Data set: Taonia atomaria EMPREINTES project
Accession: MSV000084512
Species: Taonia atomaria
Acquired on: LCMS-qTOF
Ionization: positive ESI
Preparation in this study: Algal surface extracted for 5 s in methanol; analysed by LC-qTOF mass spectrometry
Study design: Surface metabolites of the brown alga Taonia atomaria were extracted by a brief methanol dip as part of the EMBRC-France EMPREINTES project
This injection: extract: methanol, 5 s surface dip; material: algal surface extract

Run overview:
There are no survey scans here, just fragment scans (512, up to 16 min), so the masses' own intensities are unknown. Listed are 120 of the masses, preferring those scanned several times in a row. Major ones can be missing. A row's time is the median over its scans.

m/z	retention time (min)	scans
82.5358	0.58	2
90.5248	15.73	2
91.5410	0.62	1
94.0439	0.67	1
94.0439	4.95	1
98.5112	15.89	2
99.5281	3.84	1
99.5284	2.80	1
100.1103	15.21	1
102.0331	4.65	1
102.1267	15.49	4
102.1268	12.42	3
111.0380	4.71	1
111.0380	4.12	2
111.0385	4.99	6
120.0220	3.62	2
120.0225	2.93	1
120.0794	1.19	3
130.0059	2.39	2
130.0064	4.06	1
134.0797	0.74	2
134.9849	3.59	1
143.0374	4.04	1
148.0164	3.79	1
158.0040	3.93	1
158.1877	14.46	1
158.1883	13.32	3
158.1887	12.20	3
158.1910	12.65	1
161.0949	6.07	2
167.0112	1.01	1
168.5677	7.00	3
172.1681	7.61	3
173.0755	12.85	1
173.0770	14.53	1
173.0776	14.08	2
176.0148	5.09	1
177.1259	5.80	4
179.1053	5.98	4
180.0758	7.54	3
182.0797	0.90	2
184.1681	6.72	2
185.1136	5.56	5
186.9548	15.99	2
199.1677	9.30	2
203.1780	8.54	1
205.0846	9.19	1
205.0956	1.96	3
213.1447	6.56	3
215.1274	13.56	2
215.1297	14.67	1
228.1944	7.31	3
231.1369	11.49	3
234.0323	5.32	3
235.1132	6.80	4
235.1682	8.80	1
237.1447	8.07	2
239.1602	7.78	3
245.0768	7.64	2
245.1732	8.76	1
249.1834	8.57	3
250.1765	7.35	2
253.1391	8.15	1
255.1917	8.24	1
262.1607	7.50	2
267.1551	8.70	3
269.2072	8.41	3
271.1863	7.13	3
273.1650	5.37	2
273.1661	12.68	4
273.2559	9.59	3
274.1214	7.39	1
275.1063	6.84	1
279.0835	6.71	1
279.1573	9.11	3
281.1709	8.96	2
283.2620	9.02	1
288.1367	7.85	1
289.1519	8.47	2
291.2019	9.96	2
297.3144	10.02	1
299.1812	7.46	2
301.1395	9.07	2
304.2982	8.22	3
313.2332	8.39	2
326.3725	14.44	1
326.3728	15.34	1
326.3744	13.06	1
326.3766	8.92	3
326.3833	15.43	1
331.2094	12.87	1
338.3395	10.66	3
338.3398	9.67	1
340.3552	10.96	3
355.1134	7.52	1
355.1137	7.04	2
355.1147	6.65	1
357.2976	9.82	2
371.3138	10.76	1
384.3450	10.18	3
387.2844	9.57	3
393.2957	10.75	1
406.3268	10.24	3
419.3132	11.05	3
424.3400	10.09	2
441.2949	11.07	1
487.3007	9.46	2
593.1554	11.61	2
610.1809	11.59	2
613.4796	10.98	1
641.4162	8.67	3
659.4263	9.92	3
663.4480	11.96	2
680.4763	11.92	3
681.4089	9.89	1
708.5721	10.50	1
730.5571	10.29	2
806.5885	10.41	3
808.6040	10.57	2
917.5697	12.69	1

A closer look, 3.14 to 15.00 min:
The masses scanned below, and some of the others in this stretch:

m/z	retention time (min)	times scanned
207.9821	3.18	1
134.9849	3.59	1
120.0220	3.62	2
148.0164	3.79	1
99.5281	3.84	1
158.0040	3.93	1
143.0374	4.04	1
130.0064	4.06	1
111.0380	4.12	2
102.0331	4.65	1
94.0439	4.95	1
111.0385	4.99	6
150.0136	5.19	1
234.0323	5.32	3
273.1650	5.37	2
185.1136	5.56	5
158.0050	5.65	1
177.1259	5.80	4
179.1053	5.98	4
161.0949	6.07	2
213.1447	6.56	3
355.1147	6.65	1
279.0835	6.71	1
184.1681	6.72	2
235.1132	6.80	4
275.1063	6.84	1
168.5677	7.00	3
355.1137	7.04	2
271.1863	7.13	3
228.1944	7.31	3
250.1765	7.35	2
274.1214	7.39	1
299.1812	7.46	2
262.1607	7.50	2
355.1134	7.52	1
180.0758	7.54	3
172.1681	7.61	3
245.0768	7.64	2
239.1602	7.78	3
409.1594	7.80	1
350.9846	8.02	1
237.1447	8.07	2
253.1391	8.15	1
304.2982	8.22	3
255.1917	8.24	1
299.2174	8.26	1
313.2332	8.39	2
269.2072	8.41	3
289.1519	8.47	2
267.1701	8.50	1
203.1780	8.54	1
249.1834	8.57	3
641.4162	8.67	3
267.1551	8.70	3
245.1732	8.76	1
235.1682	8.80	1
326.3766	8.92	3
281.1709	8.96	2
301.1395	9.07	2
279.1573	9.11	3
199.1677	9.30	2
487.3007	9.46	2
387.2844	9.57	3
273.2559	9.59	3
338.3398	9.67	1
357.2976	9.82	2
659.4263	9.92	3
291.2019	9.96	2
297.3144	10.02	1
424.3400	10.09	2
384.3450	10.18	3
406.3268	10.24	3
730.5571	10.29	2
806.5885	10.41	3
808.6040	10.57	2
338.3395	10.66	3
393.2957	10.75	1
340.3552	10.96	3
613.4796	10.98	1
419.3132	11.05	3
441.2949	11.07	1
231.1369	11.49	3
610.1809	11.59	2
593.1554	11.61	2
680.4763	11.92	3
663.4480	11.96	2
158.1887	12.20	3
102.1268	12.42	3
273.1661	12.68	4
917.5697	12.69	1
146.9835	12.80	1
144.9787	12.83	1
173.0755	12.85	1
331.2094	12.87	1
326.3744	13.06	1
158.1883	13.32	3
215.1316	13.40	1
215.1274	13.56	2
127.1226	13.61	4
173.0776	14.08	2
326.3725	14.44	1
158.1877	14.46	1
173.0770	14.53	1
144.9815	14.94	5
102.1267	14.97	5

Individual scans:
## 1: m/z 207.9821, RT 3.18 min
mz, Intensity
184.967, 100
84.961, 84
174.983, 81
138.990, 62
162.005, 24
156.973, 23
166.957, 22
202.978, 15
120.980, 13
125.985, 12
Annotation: Likely inorganic or metal-containing ion.

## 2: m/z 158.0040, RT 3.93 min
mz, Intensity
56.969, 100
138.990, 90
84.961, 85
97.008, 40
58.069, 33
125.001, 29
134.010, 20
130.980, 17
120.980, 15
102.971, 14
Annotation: Likely calcium adduct ion: CaC8H6O+.

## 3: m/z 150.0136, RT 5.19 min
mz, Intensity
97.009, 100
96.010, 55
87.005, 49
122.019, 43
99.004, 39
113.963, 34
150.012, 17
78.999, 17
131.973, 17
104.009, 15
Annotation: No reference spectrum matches. No confident formula. Precursor loses CO to 122.019, CH2O2 to 104.009.

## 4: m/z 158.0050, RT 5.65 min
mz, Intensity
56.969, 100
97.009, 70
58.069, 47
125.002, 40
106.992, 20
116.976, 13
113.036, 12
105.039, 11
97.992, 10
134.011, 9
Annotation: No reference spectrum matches. No confident formula.

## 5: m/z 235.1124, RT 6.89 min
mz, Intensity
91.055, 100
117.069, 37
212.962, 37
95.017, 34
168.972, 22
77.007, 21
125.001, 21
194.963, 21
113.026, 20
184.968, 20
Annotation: Ion formula probably C14H19OS+. Much of the strong signal is not assigned to this ion.

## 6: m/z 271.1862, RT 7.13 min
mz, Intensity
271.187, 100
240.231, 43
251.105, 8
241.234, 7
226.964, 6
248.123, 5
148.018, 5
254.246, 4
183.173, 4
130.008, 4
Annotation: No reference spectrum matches. No confident formula.

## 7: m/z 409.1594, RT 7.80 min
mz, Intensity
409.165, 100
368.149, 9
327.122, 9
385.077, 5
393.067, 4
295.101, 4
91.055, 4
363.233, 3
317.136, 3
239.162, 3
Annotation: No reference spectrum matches. No confident formula. Low-mass fragments fit 91.055 C7H7+.

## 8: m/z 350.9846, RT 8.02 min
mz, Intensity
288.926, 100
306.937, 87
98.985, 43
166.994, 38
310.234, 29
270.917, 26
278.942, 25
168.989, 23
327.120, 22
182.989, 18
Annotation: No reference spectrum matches. No confident formula.

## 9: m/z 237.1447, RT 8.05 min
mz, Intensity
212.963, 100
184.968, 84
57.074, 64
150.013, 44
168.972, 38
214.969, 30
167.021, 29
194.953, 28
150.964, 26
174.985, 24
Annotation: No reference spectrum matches. No confident formula.

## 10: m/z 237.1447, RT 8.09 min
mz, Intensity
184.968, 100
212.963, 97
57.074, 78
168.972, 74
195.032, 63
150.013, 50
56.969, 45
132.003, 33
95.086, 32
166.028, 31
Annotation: Ion formula probably C12H22NaO3+. The call may need more than this one scan. Much of the strong signal is not assigned to this ion.

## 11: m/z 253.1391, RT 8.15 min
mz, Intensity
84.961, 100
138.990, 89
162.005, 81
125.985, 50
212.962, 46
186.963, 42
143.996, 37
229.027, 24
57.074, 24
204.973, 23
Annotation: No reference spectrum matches. No confident formula.

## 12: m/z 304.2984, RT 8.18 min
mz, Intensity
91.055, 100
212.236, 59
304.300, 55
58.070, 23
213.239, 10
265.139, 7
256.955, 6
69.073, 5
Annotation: Composition C21H38N+; not identified further. Class: Benzene and substituted derivatives. A better scan would help confirm this.
Annotated peaks:
  304.300: precursor
  91.055: C7H7+

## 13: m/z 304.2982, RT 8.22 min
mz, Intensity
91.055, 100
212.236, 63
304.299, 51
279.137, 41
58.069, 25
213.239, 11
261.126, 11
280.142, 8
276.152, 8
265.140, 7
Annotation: Composition C21H38N+; not identified further.

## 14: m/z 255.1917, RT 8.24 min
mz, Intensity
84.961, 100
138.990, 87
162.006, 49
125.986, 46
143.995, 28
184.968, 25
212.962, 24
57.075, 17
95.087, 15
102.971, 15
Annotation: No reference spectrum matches. No confident formula. Low-mass fragments fit 95.087 C7H11+.

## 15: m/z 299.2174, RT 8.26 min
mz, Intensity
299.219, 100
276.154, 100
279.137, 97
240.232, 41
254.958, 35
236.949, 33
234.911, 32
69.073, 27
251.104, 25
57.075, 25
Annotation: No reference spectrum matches. No confident formula.

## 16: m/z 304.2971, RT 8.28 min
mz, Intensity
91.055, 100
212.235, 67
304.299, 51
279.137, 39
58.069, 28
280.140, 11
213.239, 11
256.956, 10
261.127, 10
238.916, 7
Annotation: Composition C21H38N+; not identified further.

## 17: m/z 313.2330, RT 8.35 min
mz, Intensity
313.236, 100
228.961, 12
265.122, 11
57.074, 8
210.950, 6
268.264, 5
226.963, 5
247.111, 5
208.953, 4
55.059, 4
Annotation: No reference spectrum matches. No confident formula.

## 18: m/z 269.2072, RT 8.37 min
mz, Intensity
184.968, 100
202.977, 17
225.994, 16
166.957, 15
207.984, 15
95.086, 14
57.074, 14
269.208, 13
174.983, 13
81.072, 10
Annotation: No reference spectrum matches. No confident formula. Low-mass fragments fit 95.086 C7H11+.

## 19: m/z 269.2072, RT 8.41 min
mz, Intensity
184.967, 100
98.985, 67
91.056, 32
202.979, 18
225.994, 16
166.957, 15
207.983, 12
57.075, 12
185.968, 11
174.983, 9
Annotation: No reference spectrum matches. No confident formula.

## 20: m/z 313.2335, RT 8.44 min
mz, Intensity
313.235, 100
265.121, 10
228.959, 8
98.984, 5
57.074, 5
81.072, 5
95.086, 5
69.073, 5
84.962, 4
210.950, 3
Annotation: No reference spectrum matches. No confident formula. Low-mass fragments fit 95.086 C7H11+.

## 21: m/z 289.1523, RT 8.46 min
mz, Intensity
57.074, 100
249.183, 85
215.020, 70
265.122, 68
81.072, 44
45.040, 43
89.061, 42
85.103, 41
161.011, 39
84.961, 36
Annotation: Composition C12H27NaO4P+; not identified further. This ion alone may not settle the call. Much of the strong signal is not assigned to this ion.

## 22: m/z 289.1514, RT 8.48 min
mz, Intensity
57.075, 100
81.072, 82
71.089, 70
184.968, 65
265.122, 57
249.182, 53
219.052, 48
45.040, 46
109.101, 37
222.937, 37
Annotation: Composition C12H27NaO4P+; not identified further. This ion alone may not settle the call. Much of the strong signal is not assigned to this ion.

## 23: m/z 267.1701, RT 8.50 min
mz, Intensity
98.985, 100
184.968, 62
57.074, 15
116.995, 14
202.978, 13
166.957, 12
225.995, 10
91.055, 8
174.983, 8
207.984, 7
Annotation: Ion C12H28O4P+, likely [M+H]+ of C12H27O4P; structure open. Much of the strong signal is not assigned to this ion.

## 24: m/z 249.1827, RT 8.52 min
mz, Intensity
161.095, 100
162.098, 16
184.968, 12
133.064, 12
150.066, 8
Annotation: Ion formula probably C16H25O2+. A better scan would help confirm this.

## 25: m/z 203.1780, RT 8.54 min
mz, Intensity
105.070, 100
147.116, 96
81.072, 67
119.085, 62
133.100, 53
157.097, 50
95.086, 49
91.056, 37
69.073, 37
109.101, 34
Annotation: Composition C15H23+; not identified further. A better scan would help confirm this. Much of the strong signal is not assigned to this ion.

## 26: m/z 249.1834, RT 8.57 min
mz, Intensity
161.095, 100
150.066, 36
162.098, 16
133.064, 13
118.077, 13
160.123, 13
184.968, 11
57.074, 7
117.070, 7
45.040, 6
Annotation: Ion formula probably C16H25O2+. A better scan would help confirm this.

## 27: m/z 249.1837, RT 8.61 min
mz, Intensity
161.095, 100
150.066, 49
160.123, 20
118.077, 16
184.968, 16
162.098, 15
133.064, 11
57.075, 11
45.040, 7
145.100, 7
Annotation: Ion formula probably C16H25O2+. A better scan would help confirm this.

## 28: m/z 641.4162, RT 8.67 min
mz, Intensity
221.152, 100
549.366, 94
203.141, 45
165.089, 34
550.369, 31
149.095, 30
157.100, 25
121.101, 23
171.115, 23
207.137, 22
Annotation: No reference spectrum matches. No confident formula.

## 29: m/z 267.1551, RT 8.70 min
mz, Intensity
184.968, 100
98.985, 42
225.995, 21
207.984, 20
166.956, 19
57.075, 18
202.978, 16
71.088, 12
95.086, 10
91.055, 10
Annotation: Composition C13H24NaO4+; not identified further. This ion alone may not settle the call. Much of the strong signal is not assigned to this ion.

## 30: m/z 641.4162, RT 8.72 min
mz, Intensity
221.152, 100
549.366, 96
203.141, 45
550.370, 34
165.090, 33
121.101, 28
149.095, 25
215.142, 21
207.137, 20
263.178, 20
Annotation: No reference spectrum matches. No confident formula. Low-mass fragments fit 121.101 C9H13+.

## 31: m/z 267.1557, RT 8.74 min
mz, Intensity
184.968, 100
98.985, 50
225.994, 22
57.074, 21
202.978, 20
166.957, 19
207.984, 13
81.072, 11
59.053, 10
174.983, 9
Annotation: Ion formula probably C13H24NaO4+. This ion alone may not settle the call. Much of the strong signal is not assigned to this ion.

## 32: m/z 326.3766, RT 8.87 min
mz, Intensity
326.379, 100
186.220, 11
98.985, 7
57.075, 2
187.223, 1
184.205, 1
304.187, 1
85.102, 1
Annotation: Composition C22H48N+; not identified further. A better scan would help confirm this.

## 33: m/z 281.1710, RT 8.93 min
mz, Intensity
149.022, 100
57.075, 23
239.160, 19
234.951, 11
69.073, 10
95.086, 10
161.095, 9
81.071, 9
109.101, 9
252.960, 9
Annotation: Ion formula probably C14H26NaO4+. This ion alone may not settle the call.
Annotated peaks:
  239.160: C12H24NaO3+ loss of C2H2O
  109.101: C8H13+
  95.086: C7H11+

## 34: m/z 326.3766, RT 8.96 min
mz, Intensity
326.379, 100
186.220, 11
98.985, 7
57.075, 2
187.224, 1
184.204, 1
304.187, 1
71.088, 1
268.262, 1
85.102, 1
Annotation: Composition C22H48N+; not identified further. A better scan would help confirm this.

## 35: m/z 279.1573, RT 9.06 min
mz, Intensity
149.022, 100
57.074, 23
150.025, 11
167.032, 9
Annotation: Composition C16H23O4+; not identified further. A better scan would help confirm this.

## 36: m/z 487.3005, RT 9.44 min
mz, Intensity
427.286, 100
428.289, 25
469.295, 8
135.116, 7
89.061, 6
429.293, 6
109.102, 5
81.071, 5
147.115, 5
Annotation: Ion C27H44NaO6+, likely [M+Na]+ of C27H44O6; structure open. A better scan would help confirm this.
Annotated peaks:
  469.295: C27H42NaO5+ loss of H2O
  135.116: C10H15+
  109.102: C8H13+

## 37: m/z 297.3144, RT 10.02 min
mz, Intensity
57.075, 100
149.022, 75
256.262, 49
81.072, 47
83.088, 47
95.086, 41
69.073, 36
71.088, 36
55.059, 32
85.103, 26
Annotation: Composition C20H41O+; not identified further. Much of the strong signal is not assigned to this ion.

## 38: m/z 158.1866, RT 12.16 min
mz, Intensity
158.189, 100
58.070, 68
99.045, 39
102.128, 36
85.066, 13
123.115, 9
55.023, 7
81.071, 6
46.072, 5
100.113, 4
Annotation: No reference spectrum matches. No confident formula.

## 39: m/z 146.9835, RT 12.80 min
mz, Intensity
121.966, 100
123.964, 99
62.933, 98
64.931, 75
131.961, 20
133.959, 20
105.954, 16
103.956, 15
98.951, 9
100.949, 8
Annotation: Likely inorganic or metal-containing ion.

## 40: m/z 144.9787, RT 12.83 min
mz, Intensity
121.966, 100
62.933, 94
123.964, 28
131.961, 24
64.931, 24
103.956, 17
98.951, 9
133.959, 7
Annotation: Likely inorganic or metal-containing ion.

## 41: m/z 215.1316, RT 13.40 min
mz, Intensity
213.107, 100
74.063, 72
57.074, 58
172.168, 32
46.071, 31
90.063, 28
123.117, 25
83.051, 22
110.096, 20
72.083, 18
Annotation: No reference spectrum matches. No confident formula. Low-mass fragments fit 123.117 C9H15+, 110.096 C7H12N+.

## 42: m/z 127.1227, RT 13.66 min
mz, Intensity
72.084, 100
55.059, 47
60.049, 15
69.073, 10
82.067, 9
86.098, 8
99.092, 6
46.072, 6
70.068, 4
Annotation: Ion formula probably C7H15N2+. A better scan would help confirm this. Much of the strong signal is not assigned to this ion.

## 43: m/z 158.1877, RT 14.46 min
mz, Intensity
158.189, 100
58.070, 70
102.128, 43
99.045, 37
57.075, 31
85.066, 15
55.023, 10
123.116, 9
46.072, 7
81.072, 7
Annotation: Composition C10H24N+; not identified further. Much of the strong signal is not assigned to this ion.

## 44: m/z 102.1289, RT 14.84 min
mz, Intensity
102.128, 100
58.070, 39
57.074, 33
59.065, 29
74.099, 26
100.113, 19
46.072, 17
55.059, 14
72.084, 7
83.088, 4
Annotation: Ion formula probably C6H16N+. Much of the strong signal is not assigned to this ion.

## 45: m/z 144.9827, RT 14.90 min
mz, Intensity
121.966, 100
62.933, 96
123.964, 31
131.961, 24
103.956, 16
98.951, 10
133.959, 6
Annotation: Likely inorganic or metal-containing ion.

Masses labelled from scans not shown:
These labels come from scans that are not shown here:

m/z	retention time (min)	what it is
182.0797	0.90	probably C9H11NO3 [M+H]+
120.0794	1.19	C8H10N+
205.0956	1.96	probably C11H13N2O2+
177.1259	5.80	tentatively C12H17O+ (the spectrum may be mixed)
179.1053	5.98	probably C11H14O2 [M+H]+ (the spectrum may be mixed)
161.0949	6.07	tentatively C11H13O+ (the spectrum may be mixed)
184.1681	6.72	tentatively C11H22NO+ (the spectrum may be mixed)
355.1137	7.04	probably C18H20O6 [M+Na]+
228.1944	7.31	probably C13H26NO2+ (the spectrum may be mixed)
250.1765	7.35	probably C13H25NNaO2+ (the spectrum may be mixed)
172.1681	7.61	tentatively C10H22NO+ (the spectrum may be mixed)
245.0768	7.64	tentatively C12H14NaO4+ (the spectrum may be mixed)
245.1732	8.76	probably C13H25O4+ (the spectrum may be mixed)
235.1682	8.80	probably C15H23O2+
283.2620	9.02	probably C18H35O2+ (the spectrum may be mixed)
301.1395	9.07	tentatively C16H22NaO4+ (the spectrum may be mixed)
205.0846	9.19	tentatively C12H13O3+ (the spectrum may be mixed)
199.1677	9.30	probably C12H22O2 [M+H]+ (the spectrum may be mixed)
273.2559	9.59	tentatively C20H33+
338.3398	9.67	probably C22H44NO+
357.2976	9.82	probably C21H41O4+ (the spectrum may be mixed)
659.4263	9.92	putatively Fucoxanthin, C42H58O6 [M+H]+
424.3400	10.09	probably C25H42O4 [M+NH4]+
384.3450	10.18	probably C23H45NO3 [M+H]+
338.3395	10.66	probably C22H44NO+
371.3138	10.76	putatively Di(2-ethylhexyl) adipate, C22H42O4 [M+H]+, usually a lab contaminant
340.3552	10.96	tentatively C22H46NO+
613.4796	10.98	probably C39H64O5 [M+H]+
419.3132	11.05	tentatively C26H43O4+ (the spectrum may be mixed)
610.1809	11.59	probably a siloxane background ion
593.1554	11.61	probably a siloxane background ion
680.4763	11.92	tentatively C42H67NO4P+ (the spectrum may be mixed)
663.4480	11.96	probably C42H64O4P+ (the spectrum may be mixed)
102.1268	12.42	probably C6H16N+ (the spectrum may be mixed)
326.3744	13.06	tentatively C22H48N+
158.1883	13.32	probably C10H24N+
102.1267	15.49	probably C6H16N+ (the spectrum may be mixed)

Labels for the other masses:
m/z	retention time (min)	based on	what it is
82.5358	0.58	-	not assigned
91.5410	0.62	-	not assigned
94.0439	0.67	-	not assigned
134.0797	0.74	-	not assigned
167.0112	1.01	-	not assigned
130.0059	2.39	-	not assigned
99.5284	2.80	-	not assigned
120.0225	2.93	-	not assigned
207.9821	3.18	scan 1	probably an inorganic or metal-containing ion
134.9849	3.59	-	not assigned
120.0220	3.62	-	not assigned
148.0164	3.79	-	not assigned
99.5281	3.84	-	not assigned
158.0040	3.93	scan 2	probably a calcium adduct ion
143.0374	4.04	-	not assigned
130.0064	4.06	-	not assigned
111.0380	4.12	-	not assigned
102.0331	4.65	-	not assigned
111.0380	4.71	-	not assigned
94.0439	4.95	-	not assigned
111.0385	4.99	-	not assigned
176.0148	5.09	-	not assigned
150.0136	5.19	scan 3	not assigned
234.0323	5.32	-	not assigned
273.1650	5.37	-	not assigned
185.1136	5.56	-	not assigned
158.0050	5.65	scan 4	not assigned
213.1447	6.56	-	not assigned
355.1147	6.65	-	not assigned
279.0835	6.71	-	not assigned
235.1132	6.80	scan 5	tentatively C14H19OS+ (the spectrum may be mixed)
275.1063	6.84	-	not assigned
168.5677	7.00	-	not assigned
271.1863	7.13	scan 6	not assigned
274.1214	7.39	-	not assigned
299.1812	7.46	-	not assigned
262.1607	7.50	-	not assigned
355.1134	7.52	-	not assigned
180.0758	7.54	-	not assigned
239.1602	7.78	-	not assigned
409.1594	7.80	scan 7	not assigned
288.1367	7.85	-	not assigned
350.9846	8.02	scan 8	not assigned
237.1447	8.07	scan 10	tentatively C12H22NaO3+ (the spectrum may be mixed)
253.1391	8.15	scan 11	not assigned
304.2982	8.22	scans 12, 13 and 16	probably C21H38N+
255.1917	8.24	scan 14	not assigned
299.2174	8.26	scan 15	not assigned
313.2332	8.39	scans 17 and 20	not assigned
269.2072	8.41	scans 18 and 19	not assigned
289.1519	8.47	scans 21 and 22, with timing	probably [M+Na]+ of the molecule that gives 267.1701 (C12H27O4P)
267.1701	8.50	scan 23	probably C12H27O4P [M+H]+ (the spectrum may be mixed)
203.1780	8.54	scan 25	probably C15H23+ (the spectrum may be mixed)
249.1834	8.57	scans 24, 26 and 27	tentatively C16H25O2+
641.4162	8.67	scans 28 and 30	not assigned
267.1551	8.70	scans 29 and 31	probably C13H24NaO4+ (the spectrum may be mixed)
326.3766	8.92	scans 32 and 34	probably C22H48N+
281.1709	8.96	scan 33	tentatively C14H26NaO4+
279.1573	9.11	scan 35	probably C16H23O4+
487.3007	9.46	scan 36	probably C27H44O6 [M+Na]+
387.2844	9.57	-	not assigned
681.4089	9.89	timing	probably [M+Na]+ of the molecule that gives 659.4263 (putatively Fucoxanthin)
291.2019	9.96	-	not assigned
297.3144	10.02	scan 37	probably C20H41O+ (the spectrum may be mixed)
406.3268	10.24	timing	probably [M+Na]+ of the molecule that gives 384.3450 (C23H45NO3)
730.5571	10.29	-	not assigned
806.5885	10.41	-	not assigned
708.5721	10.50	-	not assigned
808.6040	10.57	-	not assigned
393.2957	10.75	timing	probably [M+Na]+ of the molecule that gives 371.3138 (putatively Di(2-ethylhexyl) adipate), usually a lab contaminant
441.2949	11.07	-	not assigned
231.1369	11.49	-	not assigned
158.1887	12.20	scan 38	not assigned
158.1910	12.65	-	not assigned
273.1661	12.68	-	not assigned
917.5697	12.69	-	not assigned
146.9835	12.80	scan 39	probably an inorganic or metal-containing ion
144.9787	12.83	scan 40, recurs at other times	probably an inorganic or metal-containing ion (perhaps background, or a peak's tail)
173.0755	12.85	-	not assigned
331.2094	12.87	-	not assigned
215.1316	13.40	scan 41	not assigned
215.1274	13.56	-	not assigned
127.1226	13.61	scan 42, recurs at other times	tentatively C7H15N2+ (the spectrum may be mixed) (perhaps background, or a peak's tail)
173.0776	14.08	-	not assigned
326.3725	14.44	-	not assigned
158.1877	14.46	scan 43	probably C10H24N+ (the spectrum may be mixed)
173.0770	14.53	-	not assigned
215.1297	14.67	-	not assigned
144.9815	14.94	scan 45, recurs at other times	probably an inorganic or metal-containing ion (perhaps background, or a peak's tail)
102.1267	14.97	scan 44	tentatively C6H16N+ (the spectrum may be mixed)
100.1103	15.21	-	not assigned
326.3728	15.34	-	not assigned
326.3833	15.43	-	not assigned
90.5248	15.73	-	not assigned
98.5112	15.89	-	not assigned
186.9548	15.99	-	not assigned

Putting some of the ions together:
- At 8.50 min, 2 masses probably come from one molecule, C12H27O4P: 267.1701 [M+H]+ and 289.1519 [M+Na]+.
- At 9.92 min, 2 masses probably come from one molecule, putatively Fucoxanthin (C42H58O6): 659.4263 [M+H]+ and 681.4089 [M+Na]+.
- At 10.18 min, 2 masses probably come from one molecule, C23H45NO3: 384.3450 [M+H]+ and 406.3268 [M+Na]+.
- At 10.76 min, 2 masses probably come from one molecule, putatively Di(2-ethylhexyl) adipate (C22H42O4), usually a lab contaminant: 371.3138 [M+H]+ and 393.2957 [M+Na]+.